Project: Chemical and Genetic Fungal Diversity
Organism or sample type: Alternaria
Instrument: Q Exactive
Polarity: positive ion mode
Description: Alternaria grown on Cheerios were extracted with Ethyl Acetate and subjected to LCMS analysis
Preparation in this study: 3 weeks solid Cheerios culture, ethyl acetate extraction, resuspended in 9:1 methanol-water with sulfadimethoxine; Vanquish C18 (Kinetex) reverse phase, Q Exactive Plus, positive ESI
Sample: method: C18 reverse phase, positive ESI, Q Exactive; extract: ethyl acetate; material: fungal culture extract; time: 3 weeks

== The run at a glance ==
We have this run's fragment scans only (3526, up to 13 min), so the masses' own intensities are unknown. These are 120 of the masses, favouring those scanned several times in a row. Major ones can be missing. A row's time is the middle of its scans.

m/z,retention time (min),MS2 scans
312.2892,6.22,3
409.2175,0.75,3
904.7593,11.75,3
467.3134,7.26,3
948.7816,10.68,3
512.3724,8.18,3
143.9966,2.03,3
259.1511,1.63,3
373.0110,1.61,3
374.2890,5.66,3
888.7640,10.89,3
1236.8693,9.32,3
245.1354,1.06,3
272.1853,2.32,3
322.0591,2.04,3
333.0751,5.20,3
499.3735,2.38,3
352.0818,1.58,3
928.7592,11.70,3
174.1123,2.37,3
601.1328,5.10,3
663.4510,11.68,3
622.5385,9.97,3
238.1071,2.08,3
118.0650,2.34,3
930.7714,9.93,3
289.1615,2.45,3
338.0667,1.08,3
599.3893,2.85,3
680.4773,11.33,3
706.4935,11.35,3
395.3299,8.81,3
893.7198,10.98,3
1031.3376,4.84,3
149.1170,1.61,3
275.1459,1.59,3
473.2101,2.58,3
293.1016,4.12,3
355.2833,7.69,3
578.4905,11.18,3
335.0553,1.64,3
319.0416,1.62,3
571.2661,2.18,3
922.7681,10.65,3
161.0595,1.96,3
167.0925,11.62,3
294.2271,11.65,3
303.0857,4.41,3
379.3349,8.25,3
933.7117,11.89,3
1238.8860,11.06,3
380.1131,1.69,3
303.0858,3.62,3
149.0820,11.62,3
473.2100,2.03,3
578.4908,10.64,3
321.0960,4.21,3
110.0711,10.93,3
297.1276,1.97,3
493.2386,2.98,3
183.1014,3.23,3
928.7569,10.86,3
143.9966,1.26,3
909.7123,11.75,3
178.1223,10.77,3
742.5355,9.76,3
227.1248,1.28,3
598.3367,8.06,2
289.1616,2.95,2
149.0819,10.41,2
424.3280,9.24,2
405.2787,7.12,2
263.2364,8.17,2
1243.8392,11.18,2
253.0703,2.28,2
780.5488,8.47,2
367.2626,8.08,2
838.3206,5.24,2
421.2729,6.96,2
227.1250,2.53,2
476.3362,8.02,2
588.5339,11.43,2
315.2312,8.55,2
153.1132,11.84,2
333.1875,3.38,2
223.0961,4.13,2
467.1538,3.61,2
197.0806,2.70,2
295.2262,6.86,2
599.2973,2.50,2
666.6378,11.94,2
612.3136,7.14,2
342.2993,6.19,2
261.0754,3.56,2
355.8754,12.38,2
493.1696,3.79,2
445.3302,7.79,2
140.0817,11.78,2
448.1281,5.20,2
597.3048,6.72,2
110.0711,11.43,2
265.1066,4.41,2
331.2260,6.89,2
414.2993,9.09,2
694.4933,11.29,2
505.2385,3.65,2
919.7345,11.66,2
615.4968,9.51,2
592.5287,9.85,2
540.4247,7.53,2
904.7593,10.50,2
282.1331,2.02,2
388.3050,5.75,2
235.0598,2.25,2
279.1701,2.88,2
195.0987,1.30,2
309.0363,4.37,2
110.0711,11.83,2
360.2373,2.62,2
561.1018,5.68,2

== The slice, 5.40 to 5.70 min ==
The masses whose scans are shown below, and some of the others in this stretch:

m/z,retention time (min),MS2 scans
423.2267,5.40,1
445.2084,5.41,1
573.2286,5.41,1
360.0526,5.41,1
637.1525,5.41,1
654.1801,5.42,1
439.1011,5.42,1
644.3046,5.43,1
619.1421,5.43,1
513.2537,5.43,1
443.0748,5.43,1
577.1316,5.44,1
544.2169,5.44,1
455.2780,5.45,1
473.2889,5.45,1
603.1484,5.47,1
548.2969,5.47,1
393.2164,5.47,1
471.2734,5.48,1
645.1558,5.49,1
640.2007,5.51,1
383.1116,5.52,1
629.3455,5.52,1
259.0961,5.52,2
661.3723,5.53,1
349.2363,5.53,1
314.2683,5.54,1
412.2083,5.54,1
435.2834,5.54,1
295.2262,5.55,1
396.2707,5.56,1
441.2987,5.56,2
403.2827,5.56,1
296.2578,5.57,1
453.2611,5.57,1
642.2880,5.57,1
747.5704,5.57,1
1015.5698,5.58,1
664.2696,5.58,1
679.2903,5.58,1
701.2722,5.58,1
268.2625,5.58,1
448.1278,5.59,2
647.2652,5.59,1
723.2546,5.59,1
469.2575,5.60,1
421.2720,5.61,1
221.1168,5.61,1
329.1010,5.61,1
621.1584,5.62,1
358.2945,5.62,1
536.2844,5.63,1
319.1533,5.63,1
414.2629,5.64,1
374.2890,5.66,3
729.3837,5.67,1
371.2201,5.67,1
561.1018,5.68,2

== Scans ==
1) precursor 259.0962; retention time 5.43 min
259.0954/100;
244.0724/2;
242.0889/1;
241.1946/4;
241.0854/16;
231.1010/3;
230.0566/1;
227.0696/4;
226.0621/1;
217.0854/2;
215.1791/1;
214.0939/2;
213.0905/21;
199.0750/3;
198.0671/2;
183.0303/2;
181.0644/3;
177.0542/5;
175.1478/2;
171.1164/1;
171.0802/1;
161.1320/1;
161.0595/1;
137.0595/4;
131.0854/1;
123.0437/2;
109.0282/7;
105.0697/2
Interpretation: Ion C15H15O4+, likely [M+H]+ of C15H14O4; structure open.
Peak formulas, by exact mass: m/z 105.0697 C8H9+; m/z 109.0282 C6H5O2+; m/z 123.0437 C7H7O2+; m/z 131.0854 C10H11+; m/z 137.0595 C8H9O2+; m/z 161.0595 C10H9O2+; m/z 171.0802 C12H11O+; m/z 171.1164 C13H15+; m/z 177.0542 C10H9O3+; m/z 181.0644 C13H9O+; m/z 198.0671 C13H10O2+•; m/z 199.0750 C13H11O2+; m/z 213.0905 C14H13O2+; m/z 217.0854 C13H13O3+; m/z 227.0696 C14H11O3+; m/z 231.1010 C14H15O3+; m/z 241.0854 C15H13O3+; m/z 259.0954 C15H15O4+ precursor

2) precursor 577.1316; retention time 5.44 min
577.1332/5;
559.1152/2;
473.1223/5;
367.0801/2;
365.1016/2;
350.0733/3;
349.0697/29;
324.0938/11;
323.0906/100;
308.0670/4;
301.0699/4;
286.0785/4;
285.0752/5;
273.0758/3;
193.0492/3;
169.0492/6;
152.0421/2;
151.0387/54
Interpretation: Best ion formula, uncertain: C30H25O12+.
Peak formulas, by exact mass: m/z 151.0387 C8H7O3+; m/z 169.0492 C8H9O4+; m/z 285.0752 C16H13O5+; m/z 301.0699 C16H13O6+; m/z 323.0906 C19H15O5+; m/z 349.0697 C20H13O6+; m/z 473.1223 C27H21O8+; m/z 577.1332 C30H25O12+ precursor

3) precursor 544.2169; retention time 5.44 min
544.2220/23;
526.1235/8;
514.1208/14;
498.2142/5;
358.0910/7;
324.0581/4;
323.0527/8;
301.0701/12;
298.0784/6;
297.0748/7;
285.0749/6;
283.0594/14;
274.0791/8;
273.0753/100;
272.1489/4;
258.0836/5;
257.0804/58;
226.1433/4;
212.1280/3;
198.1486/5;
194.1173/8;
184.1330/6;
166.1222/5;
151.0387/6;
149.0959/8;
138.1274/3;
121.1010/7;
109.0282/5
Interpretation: Best ion formula, uncertain: C28H34NO10+.
Peak formulas, by exact mass: m/z 109.0282 C6H5O2+; m/z 121.1010 C9H13+; m/z 149.0959 C10H13O+; m/z 151.0387 C8H7O3+; m/z 166.1222 C10H16NO+; m/z 184.1330 C10H18NO2+; m/z 194.1173 C11H16NO2+; m/z 198.1486 C11H20NO2+; m/z 257.0804 C15H13O4+; m/z 273.0753 C15H13O5+; m/z 283.0594 C16H11O5+; m/z 285.0749 C16H13O5+; m/z 297.0748 C17H13O5+; m/z 301.0701 C16H13O6+; m/z 358.0910 C18H16NO7+; m/z 544.2220 C28H34NO10+ precursor

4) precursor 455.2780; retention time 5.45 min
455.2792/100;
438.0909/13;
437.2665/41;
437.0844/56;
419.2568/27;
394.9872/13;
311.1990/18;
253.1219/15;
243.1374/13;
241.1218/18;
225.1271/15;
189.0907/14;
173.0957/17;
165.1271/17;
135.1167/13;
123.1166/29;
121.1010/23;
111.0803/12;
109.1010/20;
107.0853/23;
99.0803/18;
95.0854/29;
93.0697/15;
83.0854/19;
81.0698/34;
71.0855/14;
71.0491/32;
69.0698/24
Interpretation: Ion formula C28H39O5+; adduct and structure open.
Peak formulas, by exact mass: m/z 69.0698 C5H9+; m/z 71.0491 C4H7O+; m/z 71.0855 C5H11+; m/z 81.0698 C6H9+; m/z 83.0854 C6H11+; m/z 93.0697 C7H9+; m/z 95.0854 C7H11+; m/z 99.0803 C6H11O+; m/z 107.0853 C8H11+; m/z 109.1010 C8H13+; m/z 111.0803 C7H11O+; m/z 121.1010 C9H13+; m/z 123.1166 C9H15+; m/z 135.1167 C10H15+; m/z 165.1271 C11H17O+; m/z 173.0957 C12H13O+; m/z 189.0907 C12H13O2+; m/z 225.1271 C16H17O+; m/z 241.1218 C16H17O2+; m/z 243.1374 C16H19O2+; m/z 253.1219 C17H17O2+; m/z 311.1990 C21H27O2+; m/z 419.2568 C28H35O3+; m/z 437.2665 C28H37O4+; m/z 455.2792 C28H39O5+ precursor

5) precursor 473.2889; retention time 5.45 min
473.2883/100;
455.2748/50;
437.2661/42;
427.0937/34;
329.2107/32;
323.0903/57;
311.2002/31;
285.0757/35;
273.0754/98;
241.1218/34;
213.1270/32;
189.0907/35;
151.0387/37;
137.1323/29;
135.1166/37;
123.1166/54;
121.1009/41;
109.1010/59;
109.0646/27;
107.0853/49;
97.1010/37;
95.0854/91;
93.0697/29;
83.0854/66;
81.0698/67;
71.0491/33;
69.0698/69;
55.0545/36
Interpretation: Best ion formula, uncertain: C28H41O6+.
Peak formulas, by exact mass: m/z 55.0545 C4H7+; m/z 69.0698 C5H9+; m/z 71.0491 C4H7O+; m/z 81.0698 C6H9+; m/z 83.0854 C6H11+; m/z 93.0697 C7H9+; m/z 95.0854 C7H11+; m/z 97.1010 C7H13+; m/z 107.0853 C8H11+; m/z 109.0646 C7H9O+; m/z 109.1010 C8H13+; m/z 121.1009 C9H13+; m/z 123.1166 C9H15+; m/z 135.1166 C10H15+; m/z 137.1323 C10H17+; m/z 151.0387 C8H7O3+; m/z 189.0907 C12H13O2+; m/z 213.1270 C15H17O+; m/z 241.1218 C16H17O2+; m/z 273.0754 C15H13O5+; m/z 311.2002 C21H27O2+; m/z 329.2107 C21H29O3+; m/z 473.2883 C28H41O6+ precursor

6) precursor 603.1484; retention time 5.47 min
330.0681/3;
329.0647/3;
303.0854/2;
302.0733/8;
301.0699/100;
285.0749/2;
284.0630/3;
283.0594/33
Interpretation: Ion formula C32H27O12+; adduct and structure open.
Peak formulas, by exact mass: m/z 283.0594 C16H11O5+; m/z 301.0699 C16H13O6+

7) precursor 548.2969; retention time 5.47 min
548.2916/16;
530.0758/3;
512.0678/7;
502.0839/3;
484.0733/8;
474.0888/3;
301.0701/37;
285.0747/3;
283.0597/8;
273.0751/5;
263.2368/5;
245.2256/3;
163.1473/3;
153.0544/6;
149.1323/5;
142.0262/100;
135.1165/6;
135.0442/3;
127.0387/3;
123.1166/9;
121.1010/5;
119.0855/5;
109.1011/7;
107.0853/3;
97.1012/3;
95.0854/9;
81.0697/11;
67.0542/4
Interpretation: Tentatively AKML D, CC1CCCC=CCCCCCCCCC(O)C(O)C2OC2C(OP(=O)(O)OCCN)CC=CC(=O)O1 (C26H46NO9P, [M+H]+).
Peak formulas, by exact mass: m/z 81.0697 C6H9+; m/z 95.0854 C7H11+; m/z 109.1011 C8H13+; m/z 119.0855 C9H11+; m/z 121.1010 C9H13+; m/z 123.1166 C9H15+; m/z 135.1165 C10H15+; m/z 142.0262 C2H9NO4P+; m/z 149.1323 C11H17+; m/z 153.0544 C8H9O3+; m/z 263.2368 C18H31O+; m/z 273.0751 C15H13O5+; m/z 283.0597 C16H11O5+; m/z 301.0701 C16H13O6+; m/z 548.2916 C26H47NO9P+ precursor
Possible structures for C26H46NO9P [M+H]+ (probability): AKML D, CC1CCCC=CCCCCCCCCC(O)C(O)C2OC2C(OP(=O)(O)OCCN)CC=CC(=O)O1: 0.63; something else: 0.37

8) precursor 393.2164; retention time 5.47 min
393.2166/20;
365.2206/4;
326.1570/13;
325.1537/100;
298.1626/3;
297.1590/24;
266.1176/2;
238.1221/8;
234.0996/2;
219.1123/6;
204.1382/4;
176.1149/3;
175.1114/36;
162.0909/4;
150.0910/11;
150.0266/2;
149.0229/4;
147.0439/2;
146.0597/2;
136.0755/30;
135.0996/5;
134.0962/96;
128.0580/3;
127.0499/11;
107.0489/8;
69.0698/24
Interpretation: Likely Alternarizine A, CC(C)=CCOc1ccc(CC2NC(=O)C(Cc3ccccc3)N(C)C2=O)cc1 or a close isomer (C24H28N2O3, [M+H]+).
Peak formulas, by exact mass: m/z 69.0698 C5H9+; m/z 107.0489 C7H7O+; m/z 127.0499 C5H7N2O2+; m/z 134.0962 C9H12N+; m/z 136.0755 C8H10NO+; m/z 150.0910 C9H12NO+; m/z 162.0909 C10H12NO+; m/z 175.1114 C12H15O+; m/z 219.1123 C12H15N2O2+; m/z 238.1221 C16H16NO+; m/z 297.1590 C18H21N2O2+; m/z 325.1537 C19H21N2O3+; m/z 393.2166 C24H29N2O3+ precursor

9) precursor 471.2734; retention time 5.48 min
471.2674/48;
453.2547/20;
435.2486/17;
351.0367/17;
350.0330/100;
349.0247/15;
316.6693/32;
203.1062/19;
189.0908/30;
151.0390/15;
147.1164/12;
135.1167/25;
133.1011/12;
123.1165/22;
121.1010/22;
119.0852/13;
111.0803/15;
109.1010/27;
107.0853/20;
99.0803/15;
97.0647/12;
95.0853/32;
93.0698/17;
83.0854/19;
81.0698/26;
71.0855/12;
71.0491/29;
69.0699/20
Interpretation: Ion formula C28H39O6+; adduct and structure open. This scan alone may not settle the call.
Peak formulas, by exact mass: m/z 69.0699 C5H9+; m/z 71.0491 C4H7O+; m/z 71.0855 C5H11+; m/z 81.0698 C6H9+; m/z 83.0854 C6H11+; m/z 93.0698 C7H9+; m/z 95.0853 C7H11+; m/z 97.0647 C6H9O+; m/z 99.0803 C6H11O+; m/z 107.0853 C8H11+; m/z 109.1010 C8H13+; m/z 111.0803 C7H11O+; m/z 119.0852 C9H11+; m/z 121.1010 C9H13+; m/z 123.1165 C9H15+; m/z 133.1011 C10H13+; m/z 135.1167 C10H15+; m/z 147.1164 C11H15+; m/z 151.0390 C8H7O3+; m/z 189.0908 C12H13O2+; m/z 203.1062 C13H15O2+
Possible structures for C28H38O6 [M+H]+ (probability): Withanolide D, CC1=C(C)C(=O)OC(C(C)(O)C2CCC3C4CC5OC56C(O)C=CC(=O)C6(C)C4CCC32C)C1: 0.15; CC(=O)OC1CC2C(C)(C)C(=O)CCC2(C)C2CCC3(C)C(=CC(=O)OC3C3C=COC3)C12C: 0.05; something else: 0.80

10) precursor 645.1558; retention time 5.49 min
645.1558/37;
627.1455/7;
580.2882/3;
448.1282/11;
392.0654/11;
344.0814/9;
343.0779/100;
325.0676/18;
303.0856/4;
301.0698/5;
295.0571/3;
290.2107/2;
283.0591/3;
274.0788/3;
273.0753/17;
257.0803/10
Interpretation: Ion C32H30NaO13+, likely [M+Na]+ of C32H30O13; structure open. This ion alone may not settle the call.
Peak formulas, by exact mass: m/z 257.0803 C15H13O4+; m/z 273.0753 C15H13O5+; m/z 301.0698 C16H13O6+; m/z 325.0676 C16H14NaO6+; m/z 343.0779 C16H16NaO7+; m/z 392.0654 C23H13NaO5+•; m/z 627.1455 C32H28NaO12+; m/z 645.1558 C32H30NaO13+ precursor

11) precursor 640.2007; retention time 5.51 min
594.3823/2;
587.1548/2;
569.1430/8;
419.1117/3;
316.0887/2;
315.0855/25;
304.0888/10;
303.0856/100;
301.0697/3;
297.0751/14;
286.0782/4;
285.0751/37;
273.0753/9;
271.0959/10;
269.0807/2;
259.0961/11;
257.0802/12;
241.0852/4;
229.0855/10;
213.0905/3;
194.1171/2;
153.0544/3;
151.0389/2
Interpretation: Elutes with scan 10, and together they fit one molecule, C32H30O13, as [M+Na]+ there and [M+NH4]+ here. That would make the ion C32H34NO13+.
Peak formulas, by exact mass: m/z 229.0855 C14H13O3+; m/z 241.0852 C15H13O3+; m/z 257.0802 C15H13O4+; m/z 259.0961 C15H15O4+; m/z 271.0959 C16H15O4+; m/z 273.0753 C15H13O5+; m/z 285.0751 C16H13O5+; m/z 297.0751 C17H13O5+; m/z 303.0856 C16H15O6+; m/z 315.0855 C17H15O6+; m/z 569.1430 C32H25O10+

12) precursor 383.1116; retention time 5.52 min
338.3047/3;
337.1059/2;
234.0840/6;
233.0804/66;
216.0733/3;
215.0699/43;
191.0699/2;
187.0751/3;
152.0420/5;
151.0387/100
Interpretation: Tentatively mitorubrin, CC=CC1=CC2=CC(=O)C(C)(OC(=O)c3c(C)cc(O)cc3O)C(=O)C2=CO1 (C21H18O7, [M+H]+).
Peak formulas, by exact mass: m/z 151.0387 C8H7O3+; m/z 215.0699 C13H11O3+; m/z 233.0804 C13H13O4+
Possible structures (probability): mitorubrin, CC=CC1=CC2=CC(=O)C(C)(OC(=O)c3c(C)cc(O)cc3O)C(=O)C2=CO1 as [M+H]+: 0.56; Purpurquinone C, CC=CC1=CC2=CC(=O)C(C)(OC(=O)c3c(C)cc(O)cc3O)C(=O)C2(O)CO1 as [M+H-H2O]+: 0.03; Talaraculone F, Cc1cc(O)cc(O)c1C(=O)OC1C2=COC(C=CCO)=CC2=CC(=O)C1(C)O as [M+H-H2O]+: 0.03; something else: 0.38

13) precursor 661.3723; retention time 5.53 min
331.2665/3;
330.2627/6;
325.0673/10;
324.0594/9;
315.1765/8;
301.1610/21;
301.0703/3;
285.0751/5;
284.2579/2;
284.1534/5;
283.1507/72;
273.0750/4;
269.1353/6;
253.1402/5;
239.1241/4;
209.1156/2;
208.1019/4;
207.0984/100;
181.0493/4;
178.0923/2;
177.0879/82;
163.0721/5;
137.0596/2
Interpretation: Unknown.

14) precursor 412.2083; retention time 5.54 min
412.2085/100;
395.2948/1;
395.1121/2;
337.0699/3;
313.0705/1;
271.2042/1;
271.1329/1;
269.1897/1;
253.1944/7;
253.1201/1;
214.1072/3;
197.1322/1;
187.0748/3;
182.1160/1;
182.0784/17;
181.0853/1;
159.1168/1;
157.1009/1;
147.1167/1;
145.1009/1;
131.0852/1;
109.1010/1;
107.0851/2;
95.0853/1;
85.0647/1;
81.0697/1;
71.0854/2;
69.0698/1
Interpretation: Ion C22H31NNaO5+, likely [M+Na]+ of C22H31NO5; structure open.
Peak formulas, by exact mass: m/z 69.0698 C5H9+; m/z 71.0854 C5H11+; m/z 81.0697 C6H9+; m/z 85.0647 C5H9O+; m/z 95.0853 C7H11+; m/z 107.0851 C8H11+; m/z 109.1010 C8H13+; m/z 131.0852 C10H11+; m/z 145.1009 C11H13+; m/z 147.1167 C11H15+; m/z 157.1009 C12H13+; m/z 159.1168 C12H15+; m/z 181.0853 C10H13O3+; m/z 182.0784 C7H13NNaO3+; m/z 187.0748 C12H11O2+; m/z 197.1322 C15H17+; m/z 214.1072 C10H16NO4+; m/z 253.1201 C15H18NaO2+; m/z 253.1944 C19H25+; m/z 269.1897 C19H25O+; m/z 271.1329 C17H19O3+; m/z 271.2042 C19H27O+; m/z 412.2085 C22H31NNaO5+ precursor

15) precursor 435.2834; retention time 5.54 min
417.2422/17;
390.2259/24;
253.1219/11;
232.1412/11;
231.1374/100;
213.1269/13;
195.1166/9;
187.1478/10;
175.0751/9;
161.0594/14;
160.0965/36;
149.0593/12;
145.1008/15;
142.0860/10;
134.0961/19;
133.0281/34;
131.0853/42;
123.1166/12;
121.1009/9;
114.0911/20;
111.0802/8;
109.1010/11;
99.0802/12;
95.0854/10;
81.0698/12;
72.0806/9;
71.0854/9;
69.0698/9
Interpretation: Ion C24H39N2O5+, likely [M+NH4]+ of C24H35NO5; structure open.
Peak formulas, by exact mass: m/z 69.0698 C5H9+; m/z 71.0854 C5H11+; m/z 72.0806 C4H10N+; m/z 81.0698 C6H9+; m/z 95.0854 C7H11+; m/z 99.0802 C6H11O+; m/z 109.1010 C8H13+; m/z 111.0802 C7H11O+; m/z 114.0911 C6H12NO+; m/z 121.1009 C9H13+; m/z 123.1166 C9H15+; m/z 131.0853 C10H11+; m/z 133.0281 C8H5O2+; m/z 134.0961 C9H12N+; m/z 142.0860 C7H12NO2+; m/z 145.1008 C11H13+; m/z 149.0593 C9H9O2+; m/z 160.0965 C7H14NO3+; m/z 161.0594 C10H9O2+; m/z 175.0751 C11H11O2+; m/z 187.1478 C14H19+; m/z 195.1166 C15H15+; m/z 213.1269 C15H17O+; m/z 231.1374 C15H19O2+; m/z 390.2259 C22H32NO5+

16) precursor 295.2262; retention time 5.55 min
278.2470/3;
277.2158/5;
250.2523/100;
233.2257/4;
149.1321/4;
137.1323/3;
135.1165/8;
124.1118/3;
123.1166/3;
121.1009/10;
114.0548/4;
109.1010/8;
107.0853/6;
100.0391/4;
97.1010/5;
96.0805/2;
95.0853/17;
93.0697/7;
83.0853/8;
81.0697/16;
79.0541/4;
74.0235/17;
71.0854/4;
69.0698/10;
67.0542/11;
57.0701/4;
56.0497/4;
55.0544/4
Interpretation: Ion formula C18H31O3+; adduct and structure open. Some main peaks are unassigned, so the spectrum may be mixed.

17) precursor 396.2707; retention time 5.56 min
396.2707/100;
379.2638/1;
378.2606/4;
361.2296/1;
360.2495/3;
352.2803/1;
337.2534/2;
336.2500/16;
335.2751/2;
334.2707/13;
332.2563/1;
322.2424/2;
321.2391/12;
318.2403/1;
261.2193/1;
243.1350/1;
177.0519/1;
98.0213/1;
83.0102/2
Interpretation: Best ion formula, uncertain: C20H39NNaO5+.
Peak formulas, by exact mass: m/z 83.0102 C2H4NaO2+; m/z 318.2403 C18H33NNaO2+; m/z 321.2391 C18H34NaO3+; m/z 332.2563 C19H35NNaO2+; m/z 334.2707 C19H37NNaO2+; m/z 336.2500 C18H35NNaO3+; m/z 352.2803 C19H39NNaO3+; m/z 378.2606 C20H37NNaO4+; m/z 396.2707 C20H39NNaO5+ precursor

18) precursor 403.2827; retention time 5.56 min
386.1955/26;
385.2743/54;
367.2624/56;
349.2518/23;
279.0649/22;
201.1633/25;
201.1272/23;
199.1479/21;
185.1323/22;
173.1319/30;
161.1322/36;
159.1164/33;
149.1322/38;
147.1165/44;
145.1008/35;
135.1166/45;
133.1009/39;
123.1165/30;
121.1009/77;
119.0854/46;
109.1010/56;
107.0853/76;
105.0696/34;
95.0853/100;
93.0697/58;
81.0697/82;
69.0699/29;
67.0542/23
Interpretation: Tentatively terpestacin, CC1=CCC2(C)C(=O)C(O)=C(C(C)CO)C2CC=C(C)C(O)CCC(C)=CCC1 (C25H38O4, [M+H]+).
Peak formulas, by exact mass: m/z 67.0542 C5H7+; m/z 69.0699 C5H9+; m/z 81.0697 C6H9+; m/z 93.0697 C7H9+; m/z 95.0853 C7H11+; m/z 105.0696 C8H9+; m/z 107.0853 C8H11+; m/z 109.1010 C8H13+; m/z 119.0854 C9H11+; m/z 121.1009 C9H13+; m/z 123.1165 C9H15+; m/z 133.1009 C10H13+; m/z 135.1166 C10H15+; m/z 145.1008 C11H13+; m/z 147.1165 C11H15+; m/z 149.1322 C11H17+; m/z 159.1164 C12H15+; m/z 161.1322 C12H17+; m/z 173.1319 C13H17+; m/z 185.1323 C14H17+; m/z 199.1479 C15H19+; m/z 201.1272 C14H17O+; m/z 201.1633 C15H21+; m/z 349.2518 C25H33O+; m/z 367.2624 C25H35O2+; m/z 385.2743 C25H37O3+
Possible structures for C25H38O4 [M+H]+ (probability): terpestacin, CC1=CCC2(C)C(=O)C(O)=C(C(C)CO)C2CC=C(C)C(O)CCC(C)=CCC1: 0.51; something else: 0.49

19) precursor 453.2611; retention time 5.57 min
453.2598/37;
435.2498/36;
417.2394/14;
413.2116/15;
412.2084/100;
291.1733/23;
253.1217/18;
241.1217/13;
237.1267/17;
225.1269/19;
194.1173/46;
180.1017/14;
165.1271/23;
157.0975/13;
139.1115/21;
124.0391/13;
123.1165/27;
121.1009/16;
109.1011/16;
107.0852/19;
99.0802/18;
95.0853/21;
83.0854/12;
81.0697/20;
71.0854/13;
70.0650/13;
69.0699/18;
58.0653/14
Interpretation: Neutral losses: H2O to 435.2498, 2 H2O to 417.2394. Fragments with one fitting formula: 165.1271 C11H17O+, 139.1115 C9H15O+, 124.0391 C6H6NO2+, 123.1165 C9H15+, 121.1009 C9H13+, 109.1011 C8H13+, 107.0852 C8H11+, 99.0802 C6H11O+, 95.0853 C7H11+, 83.0854 C6H11+, 81.0697 C6H9+, 71.0854 C5H11+, 70.0650 C4H8N+, 69.0699 C5H9+, 58.0653 C3H8N+.

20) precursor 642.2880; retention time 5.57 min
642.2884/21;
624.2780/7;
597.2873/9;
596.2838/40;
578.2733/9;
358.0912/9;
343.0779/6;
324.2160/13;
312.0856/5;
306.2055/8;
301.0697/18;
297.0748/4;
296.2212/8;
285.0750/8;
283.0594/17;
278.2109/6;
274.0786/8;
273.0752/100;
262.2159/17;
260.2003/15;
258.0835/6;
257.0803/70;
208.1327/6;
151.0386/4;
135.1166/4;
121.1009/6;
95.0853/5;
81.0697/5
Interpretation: Neutral losses: CH2O2 to 596.2838. Fragments with one fitting formula: 121.1009 C9H13+, 95.0853 C7H11+.

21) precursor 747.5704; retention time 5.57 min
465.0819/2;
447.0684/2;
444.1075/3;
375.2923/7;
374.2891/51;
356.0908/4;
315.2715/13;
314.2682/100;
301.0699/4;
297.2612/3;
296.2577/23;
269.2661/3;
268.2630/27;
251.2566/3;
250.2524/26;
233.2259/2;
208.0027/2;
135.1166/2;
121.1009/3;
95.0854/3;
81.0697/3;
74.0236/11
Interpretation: Possibly a dimer of the ion at 374.2891. Fragments with one fitting formula: 74.0236 C2H4NO2+. Tentative formulas, best first: C40H79N2O10+, score 0.40.

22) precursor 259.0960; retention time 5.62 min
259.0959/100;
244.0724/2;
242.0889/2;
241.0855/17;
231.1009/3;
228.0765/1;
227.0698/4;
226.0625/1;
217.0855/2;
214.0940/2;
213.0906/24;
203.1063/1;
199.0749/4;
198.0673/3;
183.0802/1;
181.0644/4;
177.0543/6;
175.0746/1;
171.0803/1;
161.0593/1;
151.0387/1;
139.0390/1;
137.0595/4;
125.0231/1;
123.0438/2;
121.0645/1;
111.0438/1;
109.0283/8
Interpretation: Ion formula C15H15O4+; adduct and structure open.
Peak formulas, by exact mass: m/z 109.0283 C6H5O2+; m/z 123.0438 C7H7O2+; m/z 137.0595 C8H9O2+; m/z 171.0803 C12H11O+; m/z 177.0543 C10H9O3+; m/z 181.0644 C13H9O+; m/z 198.0673 C13H10O2+•; m/z 199.0749 C13H11O2+; m/z 213.0906 C14H13O2+; m/z 217.0855 C13H13O3+; m/z 227.0698 C14H11O3+; m/z 231.1009 C14H15O3+; m/z 241.0855 C15H13O3+; m/z 259.0959 C15H15O4+ precursor

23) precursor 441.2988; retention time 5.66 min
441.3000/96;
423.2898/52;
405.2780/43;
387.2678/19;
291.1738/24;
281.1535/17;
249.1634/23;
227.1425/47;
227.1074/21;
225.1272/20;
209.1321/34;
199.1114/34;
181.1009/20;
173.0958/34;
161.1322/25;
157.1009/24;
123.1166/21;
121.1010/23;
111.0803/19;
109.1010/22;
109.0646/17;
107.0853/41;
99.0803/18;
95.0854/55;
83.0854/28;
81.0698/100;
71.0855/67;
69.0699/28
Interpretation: Ion formula C28H41O4+; adduct and structure open.
Peak formulas, by exact mass: m/z 69.0699 C5H9+; m/z 71.0855 C5H11+; m/z 81.0698 C6H9+; m/z 83.0854 C6H11+; m/z 95.0854 C7H11+; m/z 99.0803 C6H11O+; m/z 107.0853 C8H11+; m/z 109.0646 C7H9O+; m/z 109.1010 C8H13+; m/z 111.0803 C7H11O+; m/z 121.1010 C9H13+; m/z 123.1166 C9H15+; m/z 157.1009 C12H13+; m/z 161.1322 C12H17+; m/z 173.0958 C12H13O+; m/z 181.1009 C14H13+; m/z 199.1114 C14H15O+; m/z 209.1321 C16H17+; m/z 225.1272 C16H17O+; m/z 227.1425 C16H19O+; m/z 249.1634 C19H21+; m/z 281.1535 C19H21O2+; m/z 387.2678 C28H35O+; m/z 405.2780 C28H37O2+; m/z 423.2898 C28H39O3+; m/z 441.3000 C28H41O4+ precursor

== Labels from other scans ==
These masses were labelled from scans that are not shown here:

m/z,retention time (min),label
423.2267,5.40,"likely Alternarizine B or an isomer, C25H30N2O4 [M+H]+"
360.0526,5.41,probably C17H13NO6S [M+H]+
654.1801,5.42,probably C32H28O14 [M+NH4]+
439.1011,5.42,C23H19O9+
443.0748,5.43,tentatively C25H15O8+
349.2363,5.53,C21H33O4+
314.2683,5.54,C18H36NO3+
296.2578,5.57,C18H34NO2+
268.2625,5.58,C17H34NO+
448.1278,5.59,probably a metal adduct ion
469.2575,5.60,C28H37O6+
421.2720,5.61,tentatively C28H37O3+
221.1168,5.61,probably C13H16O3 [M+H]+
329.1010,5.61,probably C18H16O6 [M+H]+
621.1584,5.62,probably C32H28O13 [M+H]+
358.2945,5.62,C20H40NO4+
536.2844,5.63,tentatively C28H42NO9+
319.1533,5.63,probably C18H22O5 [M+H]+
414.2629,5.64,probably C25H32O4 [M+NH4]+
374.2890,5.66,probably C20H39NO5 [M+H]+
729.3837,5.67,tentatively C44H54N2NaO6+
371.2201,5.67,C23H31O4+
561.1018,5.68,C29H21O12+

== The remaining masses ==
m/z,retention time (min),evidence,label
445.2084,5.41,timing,probably [M+Na]+ of the molecule that gives 423.2267 (likely Alternarizine B or an isomer)
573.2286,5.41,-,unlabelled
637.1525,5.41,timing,probably [M+H]+ of the molecule that gives 654.1801 (C32H28O14)
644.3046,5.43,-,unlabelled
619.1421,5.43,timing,probably [M+H-H2O]+ of the molecule that gives 654.1801 (C32H28O14)
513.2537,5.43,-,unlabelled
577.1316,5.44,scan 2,tentatively C30H25O12+
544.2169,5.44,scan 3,tentatively C28H34NO10+
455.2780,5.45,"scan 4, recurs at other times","C28H39O5+ (perhaps background, or a peak's tail)"
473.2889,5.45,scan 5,tentatively C28H41O6+
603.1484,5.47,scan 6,C32H27O12+
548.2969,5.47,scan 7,"tentatively AKML D, C26H46NO9P [M+H]+"
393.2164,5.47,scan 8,"likely Alternarizine A or an isomer, C24H28N2O3 [M+H]+"
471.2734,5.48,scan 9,probably C28H39O6+
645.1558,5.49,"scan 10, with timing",probably [M+Na]+ of the molecule that gives 640.2007 (C32H30O13)
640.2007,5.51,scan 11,probably C32H30O13 [M+NH4]+
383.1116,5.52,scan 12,"tentatively mitorubrin, C21H18O7 [M+H]+"
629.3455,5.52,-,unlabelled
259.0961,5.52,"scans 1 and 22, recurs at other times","probably C15H14O4 [M+H]+ (perhaps background, or a peak's tail)"
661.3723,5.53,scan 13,unlabelled
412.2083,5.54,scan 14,probably C22H31NO5 [M+Na]+
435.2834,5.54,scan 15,probably C24H35NO5 [M+NH4]+
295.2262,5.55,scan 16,probably C18H31O3+ (the spectrum may be mixed)
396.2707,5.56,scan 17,tentatively C20H39NNaO5+
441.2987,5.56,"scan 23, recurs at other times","C28H41O4+ (perhaps background, or a peak's tail)"
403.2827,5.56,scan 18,"tentatively terpestacin, C25H38O4 [M+H]+"
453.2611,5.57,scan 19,unlabelled
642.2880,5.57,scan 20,unlabelled
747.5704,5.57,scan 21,unlabelled
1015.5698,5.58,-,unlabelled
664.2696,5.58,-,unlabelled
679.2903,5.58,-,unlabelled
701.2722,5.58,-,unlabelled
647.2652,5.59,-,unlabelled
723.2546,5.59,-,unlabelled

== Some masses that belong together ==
- At 5.40 min, 2 masses probably come from one molecule, likely Alternarizine B or an isomer (C25H30N2O4): 423.2267 [M+H]+ and 445.2084 [M+Na]+.
- At 5.42 min, 3 masses probably come from one molecule, C32H28O14: 654.1801 [M+NH4]+, 637.1525 [M+H]+ and 619.1421 [M+H-H2O]+.
- At 5.51 min, 2 masses probably come from one molecule, C32H30O13: 640.2007 [M+NH4]+ and 645.1558 [M+Na]+.